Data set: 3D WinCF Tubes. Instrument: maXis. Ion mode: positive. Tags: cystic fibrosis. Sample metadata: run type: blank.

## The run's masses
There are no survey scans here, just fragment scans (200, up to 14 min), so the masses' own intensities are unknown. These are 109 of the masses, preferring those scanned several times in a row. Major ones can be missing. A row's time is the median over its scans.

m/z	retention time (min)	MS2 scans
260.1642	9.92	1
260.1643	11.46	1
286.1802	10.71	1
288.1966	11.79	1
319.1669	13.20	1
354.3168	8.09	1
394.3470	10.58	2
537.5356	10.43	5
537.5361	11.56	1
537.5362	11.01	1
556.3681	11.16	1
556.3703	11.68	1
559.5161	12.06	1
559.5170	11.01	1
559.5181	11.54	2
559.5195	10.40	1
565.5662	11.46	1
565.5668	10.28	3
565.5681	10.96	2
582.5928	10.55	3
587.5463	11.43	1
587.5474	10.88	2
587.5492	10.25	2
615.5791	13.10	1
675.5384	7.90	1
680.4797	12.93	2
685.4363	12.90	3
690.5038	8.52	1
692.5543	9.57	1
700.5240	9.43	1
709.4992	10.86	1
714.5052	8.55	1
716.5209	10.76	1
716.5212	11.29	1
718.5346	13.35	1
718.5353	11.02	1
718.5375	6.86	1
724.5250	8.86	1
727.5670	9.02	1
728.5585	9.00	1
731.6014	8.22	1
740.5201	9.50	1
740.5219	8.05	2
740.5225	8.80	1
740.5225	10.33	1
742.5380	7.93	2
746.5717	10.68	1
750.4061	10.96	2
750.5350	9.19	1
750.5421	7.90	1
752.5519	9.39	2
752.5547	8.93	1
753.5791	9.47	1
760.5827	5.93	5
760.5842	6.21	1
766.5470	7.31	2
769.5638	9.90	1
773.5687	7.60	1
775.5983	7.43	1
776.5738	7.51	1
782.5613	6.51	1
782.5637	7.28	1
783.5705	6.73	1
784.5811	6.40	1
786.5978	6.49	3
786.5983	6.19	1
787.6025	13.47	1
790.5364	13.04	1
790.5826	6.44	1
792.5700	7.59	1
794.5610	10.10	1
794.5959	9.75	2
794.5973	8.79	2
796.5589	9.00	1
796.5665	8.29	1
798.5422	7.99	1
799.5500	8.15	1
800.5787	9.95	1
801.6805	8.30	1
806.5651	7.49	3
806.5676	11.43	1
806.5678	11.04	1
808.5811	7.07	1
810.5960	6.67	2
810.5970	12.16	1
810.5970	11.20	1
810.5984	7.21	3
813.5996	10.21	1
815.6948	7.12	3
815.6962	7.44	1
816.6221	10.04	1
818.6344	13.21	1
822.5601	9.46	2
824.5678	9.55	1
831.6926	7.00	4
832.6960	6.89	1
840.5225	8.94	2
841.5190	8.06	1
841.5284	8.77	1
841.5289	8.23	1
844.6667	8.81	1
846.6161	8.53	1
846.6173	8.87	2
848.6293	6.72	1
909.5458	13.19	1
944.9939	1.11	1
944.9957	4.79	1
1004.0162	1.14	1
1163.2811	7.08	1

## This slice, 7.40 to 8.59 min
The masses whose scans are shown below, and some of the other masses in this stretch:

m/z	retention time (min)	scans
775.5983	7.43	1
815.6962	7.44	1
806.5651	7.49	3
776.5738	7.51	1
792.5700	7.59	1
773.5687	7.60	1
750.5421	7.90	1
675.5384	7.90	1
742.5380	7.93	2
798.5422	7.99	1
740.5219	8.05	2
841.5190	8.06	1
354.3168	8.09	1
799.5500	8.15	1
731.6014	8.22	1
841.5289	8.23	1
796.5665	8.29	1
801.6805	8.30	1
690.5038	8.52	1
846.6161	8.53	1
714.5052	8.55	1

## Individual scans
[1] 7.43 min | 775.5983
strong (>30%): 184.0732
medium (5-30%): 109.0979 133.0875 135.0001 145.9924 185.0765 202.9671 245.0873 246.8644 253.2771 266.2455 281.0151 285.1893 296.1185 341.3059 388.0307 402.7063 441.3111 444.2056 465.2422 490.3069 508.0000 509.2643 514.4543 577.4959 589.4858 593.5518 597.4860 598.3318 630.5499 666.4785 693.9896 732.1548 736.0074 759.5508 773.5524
Best ion formula, uncertain: C42H84N2O8P+.
Peak formulas, by exact mass: 266.2455: C17H32NO+; 245.0873: C6H18N2O6P+

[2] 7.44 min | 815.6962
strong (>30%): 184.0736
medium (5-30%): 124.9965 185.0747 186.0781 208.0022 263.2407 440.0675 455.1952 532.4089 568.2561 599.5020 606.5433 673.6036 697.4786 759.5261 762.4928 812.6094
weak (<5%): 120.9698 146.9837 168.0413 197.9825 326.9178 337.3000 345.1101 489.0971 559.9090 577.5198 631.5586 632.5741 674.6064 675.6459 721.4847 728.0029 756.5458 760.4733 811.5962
Probably SM 42:1;O2, C47H95N2O6P, as [M+H]+.
Peak formulas, by exact mass: 675.6459: C40H88N2O3P+; 632.5741: C37H79NO4P+; 532.4089: C29H59NO5P+; 168.0413: C4H11NO4P+; 146.9837: C4H4O4P+; 124.9965: C4HN2O3+

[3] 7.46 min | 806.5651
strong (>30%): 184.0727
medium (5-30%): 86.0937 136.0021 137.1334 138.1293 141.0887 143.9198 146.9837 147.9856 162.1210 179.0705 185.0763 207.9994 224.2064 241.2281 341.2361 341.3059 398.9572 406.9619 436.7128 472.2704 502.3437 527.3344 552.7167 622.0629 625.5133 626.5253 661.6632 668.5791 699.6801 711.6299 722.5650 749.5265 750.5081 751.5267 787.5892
Probably PC 38:6, C46H80NO8P, as [M+H]+.
Peak formulas, by exact mass: 751.5267: C43H76O8P+ (loss of C3H5N); 750.5081: C42H73NO8P+ (loss of C4H8); 502.3437: C30H49NO3P+; 341.3059: C21H41O3+; 207.9994: C5H7NO6P+; 179.0705: C10H11O3+; 146.9837: C4H4O4P+

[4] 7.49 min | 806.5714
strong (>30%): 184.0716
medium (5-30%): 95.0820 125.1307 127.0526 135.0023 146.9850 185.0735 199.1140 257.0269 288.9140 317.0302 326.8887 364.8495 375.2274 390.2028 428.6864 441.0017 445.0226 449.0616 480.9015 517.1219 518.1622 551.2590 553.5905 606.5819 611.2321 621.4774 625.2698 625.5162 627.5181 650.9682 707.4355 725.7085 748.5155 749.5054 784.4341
Probably PC 38:6, C46H80NO8P, as [M+H]+.
Peak formulas, by exact mass: 749.5054: C43H74O8P+ (loss of C3H7N); 606.5819: C39H76NO3+; 146.9850: C4H4O4P+; 125.1307: C9H17+

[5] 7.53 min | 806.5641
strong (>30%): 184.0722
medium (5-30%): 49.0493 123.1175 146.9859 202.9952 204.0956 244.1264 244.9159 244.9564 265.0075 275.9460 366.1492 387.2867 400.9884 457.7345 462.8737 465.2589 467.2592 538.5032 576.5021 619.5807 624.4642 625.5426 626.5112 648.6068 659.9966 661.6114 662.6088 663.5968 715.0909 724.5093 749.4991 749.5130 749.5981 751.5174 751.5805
A weak lead: PC 38:6, C46H80NO8P, [M+H]+. A better scan would help confirm this.
Peak formulas, by exact mass: 749.5130: C43H74O8P+ (loss of C3H7N); 661.6114: C43H81O4+; 648.6068: C45H78NO+; 619.5807: C44H75O+; 465.2589: C22H42O8P+; 387.2867: C25H39O3+; 123.1175: C9H15+

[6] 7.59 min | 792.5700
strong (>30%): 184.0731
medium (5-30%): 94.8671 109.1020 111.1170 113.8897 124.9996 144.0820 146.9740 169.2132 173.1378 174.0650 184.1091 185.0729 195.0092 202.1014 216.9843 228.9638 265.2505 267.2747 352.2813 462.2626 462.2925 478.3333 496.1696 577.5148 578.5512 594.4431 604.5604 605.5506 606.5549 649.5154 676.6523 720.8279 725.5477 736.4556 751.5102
Small ions: 173.1378 C7H17N4O+, 111.1170 C8H15+, 109.1020 C8H13+.

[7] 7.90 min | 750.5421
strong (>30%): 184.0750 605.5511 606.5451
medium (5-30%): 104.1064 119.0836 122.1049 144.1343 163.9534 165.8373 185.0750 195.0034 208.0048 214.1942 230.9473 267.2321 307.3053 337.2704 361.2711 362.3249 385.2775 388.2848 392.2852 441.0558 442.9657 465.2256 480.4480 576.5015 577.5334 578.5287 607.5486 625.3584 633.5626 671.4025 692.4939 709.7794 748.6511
Best ion formula, uncertain: C43H77NO7P+. Likely class: Glycerophospholipids.
Peak formulas, by exact mass: 692.4939: C40H71NO6P+ (loss of C3H6O); 606.5451: C38H72NO4+; 605.5511: C39H73O4+; 388.2848: C24H38NO3+; 362.3249: C20H44NO4+; 361.2711: C23H37O3+; 337.2704: C21H37O3+; 267.2321: C17H31O2+; 195.0034: C5H8O6P+; 104.1064: C5H14NO+

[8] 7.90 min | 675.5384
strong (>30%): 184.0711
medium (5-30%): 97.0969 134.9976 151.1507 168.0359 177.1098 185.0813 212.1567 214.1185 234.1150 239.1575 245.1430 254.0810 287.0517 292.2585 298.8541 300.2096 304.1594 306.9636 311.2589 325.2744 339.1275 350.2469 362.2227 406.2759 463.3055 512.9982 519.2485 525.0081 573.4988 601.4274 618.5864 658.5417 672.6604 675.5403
A weak lead: SM 32:1;O2, C37H75N2O6P, [M+H]+.
Peak formulas, by exact mass: 675.5403: precursor; 214.1185: C7H21NO4P+

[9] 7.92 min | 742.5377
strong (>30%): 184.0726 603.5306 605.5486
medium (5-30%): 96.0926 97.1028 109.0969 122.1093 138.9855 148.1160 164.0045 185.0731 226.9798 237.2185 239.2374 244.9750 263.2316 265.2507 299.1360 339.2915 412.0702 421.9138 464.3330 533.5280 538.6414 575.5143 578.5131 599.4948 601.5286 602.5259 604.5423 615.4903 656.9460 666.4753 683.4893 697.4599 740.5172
Likely formula C41H76NO8P ([M+H]+, ion C41H77NO8P+). Likely class: Glycerophospholipids.
Peak formulas, by exact mass: 615.4903: C39H68O3P+; 605.5486: C39H73O4+; 603.5306: C39H71O4+; 602.5259: C35H73NO4P+; 601.5286: C36H74O4P+; 578.5131: C36H68NO4+; 575.5143: C34H72O4P+; 533.5280: C36H69O2+; 265.2507: C18H33O+; 239.2374: C16H31O+; 237.2185: C16H29O+

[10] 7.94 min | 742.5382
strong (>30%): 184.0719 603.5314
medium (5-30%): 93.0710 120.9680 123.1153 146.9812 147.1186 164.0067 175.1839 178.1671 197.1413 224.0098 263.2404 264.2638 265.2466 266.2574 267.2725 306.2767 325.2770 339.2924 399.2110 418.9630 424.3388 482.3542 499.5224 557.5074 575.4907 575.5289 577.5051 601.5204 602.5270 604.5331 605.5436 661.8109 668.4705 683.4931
Ion formula C41H77NO8P+; adduct and structure open. Likely class: Glycerophospholipids.
Peak formulas, by exact mass: 683.4931: C39H72O7P+ (loss of C2H5NO); 603.5314: C39H71O4+; 602.5270: C35H73NO4P+; 601.5204: C39H69O4+; 499.5224: C36H67+; 424.3388: C25H46NO4+; 306.2767: C20H36NO+; 224.0098: C9H7NO4P+; 123.1153: C9H15+; 120.9680: C2H2O4P+

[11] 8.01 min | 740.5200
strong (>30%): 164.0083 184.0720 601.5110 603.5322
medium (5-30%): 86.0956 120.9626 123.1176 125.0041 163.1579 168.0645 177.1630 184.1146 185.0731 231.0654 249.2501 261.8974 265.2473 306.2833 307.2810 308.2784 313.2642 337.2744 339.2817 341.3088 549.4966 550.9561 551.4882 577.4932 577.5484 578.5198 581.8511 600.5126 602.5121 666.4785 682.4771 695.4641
Best ion formula, uncertain: C41H75NO8P+. Likely class: Glycerophospholipids.
Peak formulas, by exact mass: 695.4641: C39H68O8P+ (loss of C2H7N); 682.4771: C38H69NO7P+ (loss of C3H6O); 666.4785: C38H69NO6P+ (loss of C3H6O2); 603.5322: C39H71O4+; 337.2744: C21H37O3+; 231.0654: C13H11O4+; 177.1630: C13H21+; 168.0645: C8H10NO3+; 123.1176: C9H15+; 86.0956: C5H12N+

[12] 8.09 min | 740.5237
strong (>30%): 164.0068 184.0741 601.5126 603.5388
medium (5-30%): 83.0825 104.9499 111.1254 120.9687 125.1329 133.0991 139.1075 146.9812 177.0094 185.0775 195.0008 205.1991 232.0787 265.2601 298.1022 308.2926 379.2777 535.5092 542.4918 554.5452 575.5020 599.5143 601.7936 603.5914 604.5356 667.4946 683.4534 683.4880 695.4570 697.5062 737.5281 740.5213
Best ion formula, uncertain: C41H75NO8P+. Likely class: Glycerophospholipids.
Peak formulas, by exact mass: 740.5213: precursor; 695.4570: C39H68O8P+ (loss of C2H7N); 599.5143: C36H72O4P+; 575.5020: C37H67O4+; 542.4918: C36H64NO2+; 308.2926: C20H38NO+; 298.1022: C10H21NO7P+; 125.1329: C9H17+; 120.9687: C2H2O4P+

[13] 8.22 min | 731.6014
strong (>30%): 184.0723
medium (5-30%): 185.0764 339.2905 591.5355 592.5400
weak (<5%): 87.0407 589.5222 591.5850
Fragments are those of a sphingomyelin. Mass fits SM 36:1;O2, C41H83N2O6P, as [M+H]+.
Peak formulas, by exact mass: 592.5400: C34H75NO4P+

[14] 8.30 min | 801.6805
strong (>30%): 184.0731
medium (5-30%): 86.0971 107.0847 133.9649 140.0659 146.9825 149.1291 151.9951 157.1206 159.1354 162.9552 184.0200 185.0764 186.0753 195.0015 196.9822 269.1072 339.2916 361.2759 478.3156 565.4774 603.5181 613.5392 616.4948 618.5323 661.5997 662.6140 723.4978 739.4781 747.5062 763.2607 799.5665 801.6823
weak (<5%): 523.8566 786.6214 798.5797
A weak lead: SM 41:1;O2, C46H93N2O6P, [M+H]+.
Peak formulas, by exact mass: 801.6823: precursor; 662.6140: C39H85NO4P+; 603.5181: C34H72N2O4P+; 157.1206: C9H17O2+; 149.1291: C6H17N2O2+; 146.9825: C4H4O4P+; 107.0847: C8H11+; 86.0971: C5H12N+

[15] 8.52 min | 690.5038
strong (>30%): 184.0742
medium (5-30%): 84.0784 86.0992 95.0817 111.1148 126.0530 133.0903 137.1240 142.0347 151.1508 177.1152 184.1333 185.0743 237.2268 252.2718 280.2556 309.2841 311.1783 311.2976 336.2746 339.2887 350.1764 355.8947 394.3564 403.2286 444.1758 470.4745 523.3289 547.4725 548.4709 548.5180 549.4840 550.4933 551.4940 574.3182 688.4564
Best ion formula, uncertain: C37H73NO8P+. Likely class: Glycerophospholipids.
Peak formulas, by exact mass: 550.4933: C31H69NO4P+; 549.4840: C35H65O4+; 547.4725: C35H63O4+; 470.4745: C33H60N+; 339.2887: C21H39O3+; 336.2746: C17H38NO5+; 184.1333: C10H18NO2+

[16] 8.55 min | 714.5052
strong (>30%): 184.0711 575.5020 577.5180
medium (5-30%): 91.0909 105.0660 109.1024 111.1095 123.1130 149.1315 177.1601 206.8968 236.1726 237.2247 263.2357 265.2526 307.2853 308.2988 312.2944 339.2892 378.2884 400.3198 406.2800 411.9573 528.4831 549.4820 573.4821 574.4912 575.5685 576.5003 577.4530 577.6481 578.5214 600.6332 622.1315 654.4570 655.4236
Ion formula C39H73NO8P+; adduct and structure open. Likely class: Glycerophospholipids.
Peak formulas, by exact mass: 577.5180: C37H69O4+; 575.5020: C37H67O4+; 574.4912: C33H69NO4P+; 573.4821: C37H65O4+; 400.3198: C26H42NO2+; 339.2892: C21H39O3+; 265.2526: C18H33O+; 263.2357: C18H31O+; 149.1315: C11H17+

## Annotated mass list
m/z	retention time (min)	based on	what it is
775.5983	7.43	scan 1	tentatively C42H84N2O8P+
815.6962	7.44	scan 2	likely SM 42:1;O2, C47H95N2O6P [M+H]+
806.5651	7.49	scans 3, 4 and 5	likely PC 38:6, C46H80NO8P [M+H]+
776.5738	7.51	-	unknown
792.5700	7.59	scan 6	unknown
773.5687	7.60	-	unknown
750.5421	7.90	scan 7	tentatively C43H77NO7P+
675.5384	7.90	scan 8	tentatively SM 32:1;O2, C37H75N2O6P [M+H]+
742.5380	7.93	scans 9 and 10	probably C41H76NO8P [M+H]+
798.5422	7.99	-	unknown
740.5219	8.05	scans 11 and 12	tentatively C41H75NO8P+
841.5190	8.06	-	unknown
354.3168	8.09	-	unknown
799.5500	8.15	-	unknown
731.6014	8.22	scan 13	SM 36:1;O2, C41H83N2O6P [M+H]+
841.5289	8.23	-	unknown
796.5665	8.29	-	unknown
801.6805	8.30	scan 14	tentatively SM 41:1;O2, C46H93N2O6P [M+H]+
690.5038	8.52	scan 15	tentatively C37H73NO8P+
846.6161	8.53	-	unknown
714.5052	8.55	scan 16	C39H73NO8P+